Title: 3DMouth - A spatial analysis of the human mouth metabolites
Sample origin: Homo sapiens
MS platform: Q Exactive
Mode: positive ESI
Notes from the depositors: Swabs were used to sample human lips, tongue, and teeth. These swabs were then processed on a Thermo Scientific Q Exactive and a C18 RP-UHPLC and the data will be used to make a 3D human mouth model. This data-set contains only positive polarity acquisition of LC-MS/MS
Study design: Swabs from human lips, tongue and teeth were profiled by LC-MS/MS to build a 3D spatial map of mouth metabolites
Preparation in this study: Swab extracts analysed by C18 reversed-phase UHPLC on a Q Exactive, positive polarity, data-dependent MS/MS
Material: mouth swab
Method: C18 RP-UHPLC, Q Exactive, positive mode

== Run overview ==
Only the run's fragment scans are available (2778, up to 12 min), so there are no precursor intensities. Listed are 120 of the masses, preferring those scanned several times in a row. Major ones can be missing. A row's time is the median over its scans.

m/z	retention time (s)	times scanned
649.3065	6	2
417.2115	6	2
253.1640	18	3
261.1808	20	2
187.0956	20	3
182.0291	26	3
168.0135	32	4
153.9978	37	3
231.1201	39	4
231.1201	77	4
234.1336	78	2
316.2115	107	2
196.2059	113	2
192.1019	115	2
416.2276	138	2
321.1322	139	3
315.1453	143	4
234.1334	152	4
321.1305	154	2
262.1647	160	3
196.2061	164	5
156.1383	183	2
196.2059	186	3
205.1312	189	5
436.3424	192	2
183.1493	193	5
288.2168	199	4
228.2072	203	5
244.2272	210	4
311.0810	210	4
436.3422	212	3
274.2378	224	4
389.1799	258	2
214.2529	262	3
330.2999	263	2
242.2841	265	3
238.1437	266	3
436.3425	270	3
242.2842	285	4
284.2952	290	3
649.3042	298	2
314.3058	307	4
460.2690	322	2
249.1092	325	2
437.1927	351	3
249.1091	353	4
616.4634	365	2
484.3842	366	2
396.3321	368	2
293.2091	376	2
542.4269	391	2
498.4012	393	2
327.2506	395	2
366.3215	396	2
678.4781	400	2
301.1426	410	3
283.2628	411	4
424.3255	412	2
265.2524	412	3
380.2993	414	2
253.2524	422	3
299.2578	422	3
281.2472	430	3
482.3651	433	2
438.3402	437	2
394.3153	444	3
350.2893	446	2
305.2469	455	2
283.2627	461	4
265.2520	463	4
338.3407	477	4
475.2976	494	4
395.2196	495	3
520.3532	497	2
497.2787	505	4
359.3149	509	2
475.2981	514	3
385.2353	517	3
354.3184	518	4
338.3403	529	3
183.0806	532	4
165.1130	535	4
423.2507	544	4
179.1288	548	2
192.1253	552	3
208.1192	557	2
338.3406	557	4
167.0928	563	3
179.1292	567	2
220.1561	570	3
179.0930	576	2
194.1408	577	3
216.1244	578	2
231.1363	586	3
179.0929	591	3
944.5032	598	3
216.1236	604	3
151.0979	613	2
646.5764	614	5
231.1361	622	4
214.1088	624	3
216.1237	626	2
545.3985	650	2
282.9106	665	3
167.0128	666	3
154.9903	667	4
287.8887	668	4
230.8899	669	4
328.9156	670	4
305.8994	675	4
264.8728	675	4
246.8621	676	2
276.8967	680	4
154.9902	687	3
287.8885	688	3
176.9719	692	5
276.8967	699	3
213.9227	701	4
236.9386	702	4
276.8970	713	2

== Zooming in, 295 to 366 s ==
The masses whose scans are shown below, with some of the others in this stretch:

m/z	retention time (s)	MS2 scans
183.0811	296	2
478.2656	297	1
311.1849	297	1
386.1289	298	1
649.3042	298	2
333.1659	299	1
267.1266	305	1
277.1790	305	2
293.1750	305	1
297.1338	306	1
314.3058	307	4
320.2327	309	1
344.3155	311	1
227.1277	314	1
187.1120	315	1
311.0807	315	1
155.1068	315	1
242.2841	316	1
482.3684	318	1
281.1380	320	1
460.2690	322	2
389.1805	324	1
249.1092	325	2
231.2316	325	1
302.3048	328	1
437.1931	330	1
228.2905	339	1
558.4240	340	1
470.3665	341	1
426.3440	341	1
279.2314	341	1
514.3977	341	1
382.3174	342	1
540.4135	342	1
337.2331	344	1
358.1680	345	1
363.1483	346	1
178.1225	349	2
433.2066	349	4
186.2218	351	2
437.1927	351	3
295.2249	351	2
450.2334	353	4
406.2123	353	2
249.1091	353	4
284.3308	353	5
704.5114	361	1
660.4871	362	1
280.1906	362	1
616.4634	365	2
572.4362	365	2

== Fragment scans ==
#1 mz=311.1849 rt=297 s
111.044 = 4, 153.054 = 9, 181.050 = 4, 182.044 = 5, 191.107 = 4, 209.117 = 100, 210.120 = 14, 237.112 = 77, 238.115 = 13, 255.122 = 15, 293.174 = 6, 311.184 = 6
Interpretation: Likely formula C17H26O5 ([M+H]+, ion C17H27O5+). Confidence 0.86.
Peaks:
153.054 C8H9O3+ loss of C9H18O2
181.050 C9H9O4+ loss of C8H18O
191.107 C12H15O2+ loss of C5H12O3
209.117 C12H17O3+ loss of C5H10O2
237.112 C13H17O4+ loss of C4H10O
255.122 C13H19O5+ loss of C4H8
293.174 C17H25O4+ loss of H2O
311.184 precursor

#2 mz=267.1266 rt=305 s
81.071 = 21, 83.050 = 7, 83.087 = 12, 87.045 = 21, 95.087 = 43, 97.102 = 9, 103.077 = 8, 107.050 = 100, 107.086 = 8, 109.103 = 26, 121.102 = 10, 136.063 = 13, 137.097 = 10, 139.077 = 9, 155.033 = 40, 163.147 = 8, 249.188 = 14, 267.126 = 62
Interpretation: Low-mass fragments fit 121.102 C9H13+, 109.103 C8H13+, 97.102 C7H13+, 95.087 C7H11+, 87.045 C4H7O2+, 83.087 C6H11+, 81.071 C6H9+. Formula: undetermined. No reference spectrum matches.

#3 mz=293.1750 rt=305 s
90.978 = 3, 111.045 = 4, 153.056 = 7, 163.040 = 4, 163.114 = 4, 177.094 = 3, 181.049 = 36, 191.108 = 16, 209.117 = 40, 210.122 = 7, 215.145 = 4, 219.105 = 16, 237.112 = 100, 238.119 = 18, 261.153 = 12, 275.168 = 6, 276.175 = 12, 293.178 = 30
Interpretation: Ion formula probably C17H25O4+. Confidence 0.62.
Peaks:
111.045 C6H7O2+ loss of C11H18O2
153.056 C8H9O3+ loss of C9H16O
163.040 C9H7O3+ loss of C8H18O
181.049 C9H9O4+ loss of C8H16
191.108 C12H15O2+ loss of C5H10O2
209.117 C12H17O3+ loss of C5H8O
219.105 C13H15O3+ loss of C4H10O
237.112 C13H17O4+ loss of C4H8
275.168 C17H23O3+ loss of H2O
293.178 precursor

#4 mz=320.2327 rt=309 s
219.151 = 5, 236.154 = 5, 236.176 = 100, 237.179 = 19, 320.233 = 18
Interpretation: Ranked ion formulas (unconfirmed): C18H30N3O2+ 0.39. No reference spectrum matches.

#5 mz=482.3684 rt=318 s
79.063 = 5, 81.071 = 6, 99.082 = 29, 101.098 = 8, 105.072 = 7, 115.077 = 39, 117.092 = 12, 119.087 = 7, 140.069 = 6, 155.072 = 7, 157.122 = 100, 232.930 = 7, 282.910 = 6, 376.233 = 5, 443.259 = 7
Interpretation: Likely formula C24H48O8 ([M+NH4]+, ion C24H52NO8+). Confidence 0.85. Likely class: Organooxygen compounds.
Candidates for C24H48O8 [M+NH4]+, with the chance of each:
C=CCOCC(C)OCC(C)OCC(C)OCC(C)OCC(C)OCC(C)OCC(C)O (in silico): 0.18
C=CCOC(C)COC(C)COC(C)COC(C)COC(C)COC(C)COC(C)CO (in silico): 0.03
other: 0.79
Peaks:
81.071 C6H9+
99.082 C6H11O+
101.098 C6H13O+
105.072 C8H9+
115.077 C6H11O2+
117.092 C6H13O2+
119.087 C9H11+
155.072 C8H11O3+
157.122 C9H17O2+

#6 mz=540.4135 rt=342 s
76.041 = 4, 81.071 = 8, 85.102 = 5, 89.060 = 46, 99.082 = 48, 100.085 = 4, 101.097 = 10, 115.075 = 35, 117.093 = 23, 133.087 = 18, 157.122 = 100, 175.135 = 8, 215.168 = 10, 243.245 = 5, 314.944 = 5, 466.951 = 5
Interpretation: Likely formula C27H54O9 ([M+NH4]+, ion C27H58NO9+). Confidence 0.94. Likely class: Organooxygen compounds.
Candidates for C27H54O9 [M+NH4]+, with the chance of each:
C=CCOCC(C)OCC(C)OCC(C)OCC(C)OCC(C)OCC(C)OCC(C)OCC(C)O (in silico): 0.20
other: 0.80
Peaks:
81.071 C6H9+
85.102 C6H13+
89.060 C4H9O2+
99.082 C6H11O+
101.097 C6H13O+
115.075 C6H11O2+
117.093 C6H13O2+
133.087 C6H13O3+
157.122 C9H17O2+
175.135 C9H19O3+

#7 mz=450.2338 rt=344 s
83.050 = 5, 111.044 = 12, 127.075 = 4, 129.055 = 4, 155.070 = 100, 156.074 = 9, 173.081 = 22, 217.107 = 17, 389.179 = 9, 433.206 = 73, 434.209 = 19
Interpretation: [M+NH4]+ of C20H32O10, probably 1,4,7,14,17,20-hexaoxacyclohexacosane-8,13,21,26-tetrone, O=C1CCCCC(=O)OCCOCCOC(=O)CCCCC(=O)OCCOCCO1. Confidence 0.74. Likely class: Carboxylic acids and derivatives.
Candidates for C20H32O10 [M+NH4]+, with the chance of each:
1,4,7,14,17,20-hexaoxacyclohexacosane-8,13,21,26-tetrone, O=C1CCCCC(=O)OCCOCCOC(=O)CCCCC(=O)OCCOCCO1: 0.74
other: 0.26
Peaks:
83.050 C5H7O+
111.044 C6H7O2+
129.055 C6H9O3+
155.070 C8H11O3+
173.081 C8H13O4+
217.107 C10H17O5+
389.179 C18H29O9+ loss of C2H7NO
433.206 C20H33O10+ loss of NH3

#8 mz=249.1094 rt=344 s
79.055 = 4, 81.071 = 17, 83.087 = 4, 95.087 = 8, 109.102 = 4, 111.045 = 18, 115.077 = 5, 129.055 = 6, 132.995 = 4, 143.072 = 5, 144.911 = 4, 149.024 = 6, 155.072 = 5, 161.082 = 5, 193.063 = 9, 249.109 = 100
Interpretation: Ion formula probably C12H18NaO4+. This scan alone may not settle the call. Confidence 0.78.
Peaks:
79.055 C6H7+ loss of C6H11NaO4
81.071 C6H9+ loss of C6H9NaO4
83.087 C6H11+ loss of C6H7NaO4
95.087 C7H11+ loss of C5H7NaO4
109.102 C8H13+ loss of C4H5NaO4
111.045 C6H7O2+ loss of C6H11NaO2
115.077 C6H11O2+ loss of C6H7NaO2
129.055 C6H9O3+ loss of C6H9NaO
143.072 C7H11O3+ loss of C5H7NaO
155.072 C8H11O3+ loss of C4H7NaO
161.082 C7H13O4+ loss of C5H5Na
249.109 precursor

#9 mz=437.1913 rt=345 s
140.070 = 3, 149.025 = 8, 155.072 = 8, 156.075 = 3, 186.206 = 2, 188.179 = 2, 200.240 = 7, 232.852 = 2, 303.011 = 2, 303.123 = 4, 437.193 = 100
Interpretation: Ion formula probably C24H30NaO6+. This scan alone may not settle the call. Confidence 0.69.
Candidates for C24H30O6 [M+Na]+, with the chance of each:
CCc1ccc(C2OC3COC(c4ccc(CC)cc4)OC3C(C(O)CO)O2)cc1: 0.09
Dimethyldibenzylidene sorbitol, Cc1ccc(C2OC3COC(c4ccc(C)c(C)c4)OC3C(C(O)CO)O2)cc1C: 0.04
other: 0.87
Peaks:
149.025 C8H5O3+
155.072 C8H11O3+
437.193 precursor

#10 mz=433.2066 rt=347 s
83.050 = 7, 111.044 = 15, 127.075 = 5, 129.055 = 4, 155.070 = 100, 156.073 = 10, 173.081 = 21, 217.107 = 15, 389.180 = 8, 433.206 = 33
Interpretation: Tentatively 1,4,7,14,17,20-hexaoxacyclohexacosane-8,13,21,26-tetrone, O=C1CCCCC(=O)OCCOCCOC(=O)CCCCC(=O)OCCOCCO1 (C20H32O10, [M+H]+). Confidence 0.67. Likely class: Carboxylic acids and derivatives.
Candidates for C20H32O10 [M+H]+, with the chance of each:
1,4,7,14,17,20-hexaoxacyclohexacosane-8,13,21,26-tetrone, O=C1CCCCC(=O)OCCOCCOC(=O)CCCCC(=O)OCCOCCO1: 0.67
other: 0.33
Peaks:
83.050 C5H7O+
111.044 C6H7O2+
127.075 C7H11O2+
129.055 C6H9O3+
155.070 C8H11O3+
173.081 C8H13O4+
217.107 C10H17O5+
389.180 C18H29O9+ loss of C2H4O
433.206 precursor

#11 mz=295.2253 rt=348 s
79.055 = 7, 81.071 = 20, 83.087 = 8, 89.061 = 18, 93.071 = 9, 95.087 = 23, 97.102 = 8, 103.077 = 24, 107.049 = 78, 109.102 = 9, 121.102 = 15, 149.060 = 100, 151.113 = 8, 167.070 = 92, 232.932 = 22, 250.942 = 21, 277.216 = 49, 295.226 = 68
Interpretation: Likely formula C18H30O3 ([M+H]+, ion C18H31O3+). Confidence 0.84.
Peaks:
79.055 C6H7+
81.071 C6H9+
83.087 C6H11+
93.071 C7H9+
95.087 C7H11+
97.102 C7H13+ loss of C11H18O3
103.077 C5H11O2+ loss of C13H20O
107.049 C7H7O+ loss of C11H24O2
109.102 C8H13+ loss of C10H18O3
121.102 C9H13+ loss of C9H18O3
149.060 C9H9O2+
151.113 C10H15O+ loss of C8H16O2
167.070 C9H11O3+ loss of C9H20
277.216 C18H29O2+ loss of H2O
295.226 precursor

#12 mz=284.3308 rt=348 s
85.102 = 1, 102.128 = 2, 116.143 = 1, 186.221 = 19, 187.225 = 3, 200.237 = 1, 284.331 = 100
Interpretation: Ion formula probably C19H42N+. Confidence 0.77.
Peaks:
102.128 C6H16N+ loss of C13H26
186.221 C12H28N+ loss of C7H14
284.331 precursor

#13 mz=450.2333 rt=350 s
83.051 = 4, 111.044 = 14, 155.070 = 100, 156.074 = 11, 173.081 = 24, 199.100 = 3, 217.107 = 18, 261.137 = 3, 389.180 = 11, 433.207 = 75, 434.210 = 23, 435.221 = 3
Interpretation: [M+NH4]+ of C20H32O10, probably 1,4,7,14,17,20-hexaoxacyclohexacosane-8,13,21,26-tetrone, O=C1CCCCC(=O)OCCOCCOC(=O)CCCCC(=O)OCCOCCO1. Confidence 0.74. Likely class: Carboxylic acids and derivatives.
Candidates for C20H32O10 [M+NH4]+, with the chance of each:
1,4,7,14,17,20-hexaoxacyclohexacosane-8,13,21,26-tetrone, O=C1CCCCC(=O)OCCOCCOC(=O)CCCCC(=O)OCCOCCO1: 0.74
other: 0.26
Peaks:
83.051 C5H7O+
111.044 C6H7O2+
155.070 C8H11O3+
173.081 C8H13O4+
217.107 C10H17O5+
389.180 C18H29O9+ loss of C2H7NO
433.207 C20H33O10+ loss of NH3

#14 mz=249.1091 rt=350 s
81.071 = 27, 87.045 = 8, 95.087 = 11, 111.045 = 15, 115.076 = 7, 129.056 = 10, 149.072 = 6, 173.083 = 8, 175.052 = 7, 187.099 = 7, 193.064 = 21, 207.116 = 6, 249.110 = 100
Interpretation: Ion formula probably C12H18NaO4+. This scan alone may not settle the call. Confidence 0.77.
Peaks:
81.071 C6H9+ loss of C6H9NaO4
87.045 C4H7O2+ loss of C8H11NaO2
95.087 C7H11+ loss of C5H7NaO4
111.045 C6H7O2+ loss of C6H11NaO2
115.076 C6H11O2+ loss of C6H7NaO2
129.056 C6H9O3+ loss of C6H9NaO
173.083 C8H13O4+ loss of C4H5Na
187.099 C9H15O4+ loss of C3H3Na
249.110 precursor

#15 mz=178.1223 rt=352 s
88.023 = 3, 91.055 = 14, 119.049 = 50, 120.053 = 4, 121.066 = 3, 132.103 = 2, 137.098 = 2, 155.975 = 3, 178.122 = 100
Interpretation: Ion formula C11H16NO+; adduct and structure open. This scan alone may not settle the call. Confidence 0.95.
Peaks:
91.055 C7H7+ loss of C4H9NO
119.049 C8H7O+ loss of C3H9N
121.066 C8H9O+ loss of C3H7N
178.122 precursor

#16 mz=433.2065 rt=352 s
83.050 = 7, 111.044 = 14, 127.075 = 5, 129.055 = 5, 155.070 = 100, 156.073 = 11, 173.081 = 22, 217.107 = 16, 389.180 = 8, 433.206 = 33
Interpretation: Tentatively 1,4,7,14,17,20-hexaoxacyclohexacosane-8,13,21,26-tetrone, O=C1CCCCC(=O)OCCOCCOC(=O)CCCCC(=O)OCCOCCO1 (C20H32O10, [M+H]+). Confidence 0.67.
Candidates for C20H32O10 [M+H]+, with the chance of each:
1,4,7,14,17,20-hexaoxacyclohexacosane-8,13,21,26-tetrone, O=C1CCCCC(=O)OCCOCCOC(=O)CCCCC(=O)OCCOCCO1: 0.67
other: 0.33
Peaks:
83.050 C5H7O+
111.044 C6H7O2+
127.075 C7H11O2+
129.055 C6H9O3+
155.070 C8H11O3+
173.081 C8H13O4+
217.107 C10H17O5+
389.180 C18H29O9+ loss of C2H4O
433.206 precursor

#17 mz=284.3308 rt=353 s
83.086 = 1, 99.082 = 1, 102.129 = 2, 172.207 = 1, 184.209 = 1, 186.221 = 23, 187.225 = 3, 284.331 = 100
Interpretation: Ion formula probably C19H42N+. Confidence 0.77.
Peaks:
102.129 C6H16N+ loss of C13H26
184.209 C12H26N+ loss of C7H16
186.221 C12H28N+ loss of C7H14
284.331 precursor

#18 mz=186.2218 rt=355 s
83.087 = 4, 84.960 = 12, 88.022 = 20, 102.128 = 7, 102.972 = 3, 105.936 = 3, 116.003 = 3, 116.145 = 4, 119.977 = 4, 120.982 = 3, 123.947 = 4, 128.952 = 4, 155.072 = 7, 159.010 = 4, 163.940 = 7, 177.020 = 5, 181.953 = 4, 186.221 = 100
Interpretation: Ion formula C12H28N+; adduct and structure open. Possibly formed in the source.

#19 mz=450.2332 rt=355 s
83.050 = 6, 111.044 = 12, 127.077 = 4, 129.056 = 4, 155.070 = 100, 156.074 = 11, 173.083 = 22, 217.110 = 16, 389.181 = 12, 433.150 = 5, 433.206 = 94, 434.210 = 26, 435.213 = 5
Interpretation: [M+NH4]+ of C20H32O10, probably 1,4,7,14,17,20-hexaoxacyclohexacosane-8,13,21,26-tetrone, O=C1CCCCC(=O)OCCOCCOC(=O)CCCCC(=O)OCCOCCO1. Confidence 0.74. Likely class: Carboxylic acids and derivatives.
Candidates for C20H32O10 [M+NH4]+, with the chance of each:
1,4,7,14,17,20-hexaoxacyclohexacosane-8,13,21,26-tetrone, O=C1CCCCC(=O)OCCOCCOC(=O)CCCCC(=O)OCCOCCO1: 0.74
other: 0.26
Peaks:
83.050 C5H7O+
111.044 C6H7O2+
155.070 C8H11O3+
173.083 C8H13O4+
389.181 C18H29O9+ loss of C2H7NO
433.206 C20H33O10+ loss of NH3

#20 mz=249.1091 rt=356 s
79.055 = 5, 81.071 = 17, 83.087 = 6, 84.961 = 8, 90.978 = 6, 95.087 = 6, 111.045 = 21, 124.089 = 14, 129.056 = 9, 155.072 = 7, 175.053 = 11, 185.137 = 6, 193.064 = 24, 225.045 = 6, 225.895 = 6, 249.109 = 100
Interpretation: Ion formula probably C12H18NaO4+. This scan alone may not settle the call. Confidence 0.74.
Peaks:
79.055 C6H7+ loss of C6H11NaO4
81.071 C6H9+ loss of C6H9NaO4
83.087 C6H11+ loss of C6H7NaO4
90.978 C3NaO2+ loss of C9H18O2
95.087 C7H11+ loss of C5H7NaO4
111.045 C6H7O2+ loss of C6H11NaO2
129.056 C6H9O3+ loss of C6H9NaO
155.072 C8H11O3+ loss of C4H7NaO
249.109 precursor

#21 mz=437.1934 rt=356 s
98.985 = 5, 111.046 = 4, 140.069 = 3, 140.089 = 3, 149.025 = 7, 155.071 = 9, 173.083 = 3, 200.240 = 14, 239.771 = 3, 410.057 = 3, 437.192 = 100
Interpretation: Ion formula probably C24H30NaO6+. This scan alone may not settle the call. Confidence 0.70.
Candidates for C24H30O6 [M+Na]+, with the chance of each:
CCc1ccc(C2OC3COC(c4ccc(CC)cc4)OC3C(C(O)CO)O2)cc1: 0.09
Dimethyldibenzylidene sorbitol, Cc1ccc(C2OC3COC(c4ccc(C)c(C)c4)OC3C(C(O)CO)O2)cc1C: 0.04
other: 0.87
Peaks:
111.046 C6H7O2+
149.025 C8H5O3+
155.071 C8H11O3+
173.083 C8H13O4+
437.192 precursor

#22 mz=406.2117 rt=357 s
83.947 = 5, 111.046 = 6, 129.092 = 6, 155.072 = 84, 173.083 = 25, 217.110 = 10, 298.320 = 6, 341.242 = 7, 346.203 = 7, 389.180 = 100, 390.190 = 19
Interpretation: Tentatively 1,4,7,14,17-pentaoxacyclotricosane-8,13,18,23-tetrone, O=C1CCCCC(=O)OCCOC(=O)CCCCC(=O)OCCOCCO1 or a related isomer (C18H28O9, [M+NH4]+). Confidence 0.52. Likely class: Carboxylic acids and derivatives.
Candidates for C18H28O9 [M+NH4]+, with the chance of each:
1,4,7,14,17-pentaoxacyclotricosane-8,13,18,23-tetrone, O=C1CCCCC(=O)OCCOC(=O)CCCCC(=O)OCCOCCO1: 0.38
other: 0.62
Peaks:
111.046 C6H7O2+
129.092 C7H13O2+
155.072 C8H11O3+
173.083 C8H13O4+
217.110 C10H17O5+ loss of C8H15NO4
389.180 C18H29O9+ loss of NH3

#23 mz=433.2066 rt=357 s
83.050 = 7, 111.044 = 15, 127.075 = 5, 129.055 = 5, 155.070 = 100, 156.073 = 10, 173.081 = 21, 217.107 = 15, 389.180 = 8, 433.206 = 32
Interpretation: Tentatively 1,4,7,14,17,20-hexaoxacyclohexacosane-8,13,21,26-tetrone, O=C1CCCCC(=O)OCCOCCOC(=O)CCCCC(=O)OCCOCCO1 (C20H32O10, [M+H]+). Confidence 0.67. Likely class: Carboxylic acids and derivatives.
Candidates for C20H32O10 [M+H]+, with the chance of each:
1,4,7,14,17,20-hexaoxacyclohexacosane-8,13,21,26-tetrone, O=C1CCCCC(=O)OCCOCCOC(=O)CCCCC(=O)OCCOCCO1: 0.67
other: 0.33
Peaks:
83.050 C5H7O+
111.044 C6H7O2+
127.075 C7H11O2+
129.055 C6H9O3+
155.070 C8H11O3+
173.081 C8H13O4+
217.107 C10H17O5+
389.180 C18H29O9+ loss of C2H4O
433.206 precursor

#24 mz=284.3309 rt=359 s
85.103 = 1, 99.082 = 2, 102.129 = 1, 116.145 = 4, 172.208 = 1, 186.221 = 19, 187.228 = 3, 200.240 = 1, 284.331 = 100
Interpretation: Ion formula probably C19H42N+. Confidence 0.77.
Peaks:
85.103 C6H13+ loss of C13H29N
116.145 C7H18N+ loss of C12H24
172.208 C11H26N+ loss of C8H16
186.221 C12H28N+ loss of C7H14
284.331 precursor

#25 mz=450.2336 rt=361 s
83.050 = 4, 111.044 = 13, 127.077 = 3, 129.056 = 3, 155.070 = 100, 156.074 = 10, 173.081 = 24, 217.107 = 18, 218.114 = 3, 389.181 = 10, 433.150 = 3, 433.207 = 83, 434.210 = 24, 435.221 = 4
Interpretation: [M+NH4]+ of C20H32O10, probably 1,4,7,14,17,20-hexaoxacyclohexacosane-8,13,21,26-tetrone, O=C1CCCCC(=O)OCCOCCOC(=O)CCCCC(=O)OCCOCCO1. Confidence 0.74. Likely class: Carboxylic acids and derivatives.
Candidates for C20H32O10 [M+NH4]+, with the chance of each:
1,4,7,14,17,20-hexaoxacyclohexacosane-8,13,21,26-tetrone, O=C1CCCCC(=O)OCCOCCOC(=O)CCCCC(=O)OCCOCCO1: 0.74
other: 0.26
Peaks:
83.050 C5H7O+
111.044 C6H7O2+
155.070 C8H11O3+
173.081 C8H13O4+
217.107 C10H17O5+
389.181 C18H29O9+ loss of C2H7NO
433.207 C20H33O10+ loss of NH3

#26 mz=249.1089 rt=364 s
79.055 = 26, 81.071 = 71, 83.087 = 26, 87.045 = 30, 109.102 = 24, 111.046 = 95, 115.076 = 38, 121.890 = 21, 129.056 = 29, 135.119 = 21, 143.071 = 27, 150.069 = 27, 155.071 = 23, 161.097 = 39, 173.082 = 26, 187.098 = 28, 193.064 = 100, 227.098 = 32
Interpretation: Ion formula probably C12H18NaO4+. This scan alone may not settle the call. Confidence 0.70.
Peaks:
79.055 C6H7+ loss of C6H11NaO4
81.071 C6H9+ loss of C6H9NaO4
83.087 C6H11+ loss of C6H7NaO4
87.045 C4H7O2+ loss of C8H11NaO2
109.102 C8H13+ loss of C4H5NaO4
111.046 C6H7O2+ loss of C6H11NaO2
115.076 C6H11O2+ loss of C6H7NaO2
129.056 C6H9O3+ loss of C6H9NaO
135.119 C10H15+ loss of C2H3NaO4
143.071 C7H11O3+ loss of C5H7NaO
155.071 C8H11O3+ loss of C4H7NaO
161.097 C11H13O+
173.082 C8H13O4+ loss of C4H5Na
187.098 C9H15O4+ loss of C3H3Na

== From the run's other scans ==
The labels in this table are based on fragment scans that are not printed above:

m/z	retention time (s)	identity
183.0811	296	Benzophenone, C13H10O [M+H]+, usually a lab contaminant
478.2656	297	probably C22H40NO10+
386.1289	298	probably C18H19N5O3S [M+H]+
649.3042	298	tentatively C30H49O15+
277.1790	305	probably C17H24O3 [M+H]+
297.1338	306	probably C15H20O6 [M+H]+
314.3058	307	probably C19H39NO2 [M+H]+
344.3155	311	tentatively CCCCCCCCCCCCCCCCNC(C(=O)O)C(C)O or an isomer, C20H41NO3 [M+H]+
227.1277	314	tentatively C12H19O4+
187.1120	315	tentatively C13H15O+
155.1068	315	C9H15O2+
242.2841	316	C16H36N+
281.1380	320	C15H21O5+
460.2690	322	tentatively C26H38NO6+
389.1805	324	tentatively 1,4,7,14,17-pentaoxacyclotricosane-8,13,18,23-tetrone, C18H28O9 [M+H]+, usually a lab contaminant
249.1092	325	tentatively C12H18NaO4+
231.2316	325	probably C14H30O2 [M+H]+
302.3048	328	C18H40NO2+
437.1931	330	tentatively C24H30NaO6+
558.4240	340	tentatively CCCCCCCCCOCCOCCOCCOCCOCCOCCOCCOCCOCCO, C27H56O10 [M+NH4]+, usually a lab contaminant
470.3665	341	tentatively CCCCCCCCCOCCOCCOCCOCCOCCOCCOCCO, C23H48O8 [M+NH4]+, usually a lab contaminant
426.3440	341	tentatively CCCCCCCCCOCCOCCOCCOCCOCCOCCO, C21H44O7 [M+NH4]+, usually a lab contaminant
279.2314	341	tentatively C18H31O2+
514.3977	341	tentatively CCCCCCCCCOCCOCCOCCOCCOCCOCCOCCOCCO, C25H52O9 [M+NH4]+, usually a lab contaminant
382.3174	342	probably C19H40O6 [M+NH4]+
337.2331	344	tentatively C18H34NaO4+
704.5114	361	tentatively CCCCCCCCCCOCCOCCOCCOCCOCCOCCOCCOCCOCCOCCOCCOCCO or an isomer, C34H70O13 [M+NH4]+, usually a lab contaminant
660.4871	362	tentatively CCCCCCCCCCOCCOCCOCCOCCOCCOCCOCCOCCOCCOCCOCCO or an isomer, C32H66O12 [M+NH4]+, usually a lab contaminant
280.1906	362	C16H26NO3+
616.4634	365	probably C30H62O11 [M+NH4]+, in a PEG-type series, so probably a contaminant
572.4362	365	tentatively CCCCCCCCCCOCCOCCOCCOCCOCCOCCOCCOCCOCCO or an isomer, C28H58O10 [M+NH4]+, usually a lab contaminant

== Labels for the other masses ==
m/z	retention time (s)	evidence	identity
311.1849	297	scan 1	probably C17H26O5 [M+H]+
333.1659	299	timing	probably [M+Na]+ of the molecule that gives 311.1849 (C17H26O5)
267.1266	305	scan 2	unassigned
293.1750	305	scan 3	tentatively C17H25O4+
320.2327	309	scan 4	unassigned
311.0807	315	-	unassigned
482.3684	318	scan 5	probably C24H48O8 [M+NH4]+
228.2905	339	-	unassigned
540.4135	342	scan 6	probably C27H54O9 [M+NH4]+
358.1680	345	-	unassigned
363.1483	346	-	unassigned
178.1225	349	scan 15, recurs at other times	probably C11H16NO+ (perhaps background, or a peak's tail)
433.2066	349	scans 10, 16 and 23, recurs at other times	tentatively 1,4,7,14,17,20-hexaoxacyclohexacosane-8,13,21,26-tetrone, C20H32O10 [M+H]+, usually a lab contaminant (perhaps background, or a peak's tail)
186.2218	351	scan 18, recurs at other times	probably C12H28N+ (perhaps background, or a peak's tail)
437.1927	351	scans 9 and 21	tentatively C24H30NaO6+
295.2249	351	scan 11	probably C18H30O3 [M+H]+
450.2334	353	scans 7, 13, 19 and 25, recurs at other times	likely 1,4,7,14,17,20-hexaoxacyclohexacosane-8,13,21,26-tetrone, C20H32O10 [M+NH4]+, usually a lab contaminant (perhaps background, or a peak's tail)
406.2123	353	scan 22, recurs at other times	tentatively 1,4,7,14,17-pentaoxacyclotricosane-8,13,18,23-tetrone or an isomer, C18H28O9 [M+NH4]+, usually a lab contaminant (perhaps background, or a peak's tail)
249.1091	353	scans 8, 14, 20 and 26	tentatively C12H18NaO4+
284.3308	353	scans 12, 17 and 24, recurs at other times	tentatively C19H42N+ (perhaps background, or a peak's tail)

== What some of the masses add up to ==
- At 297 s, 2 masses probably come from one molecule, C17H26O5: 311.1849 [M+H]+ and 333.1659 [M+Na]+.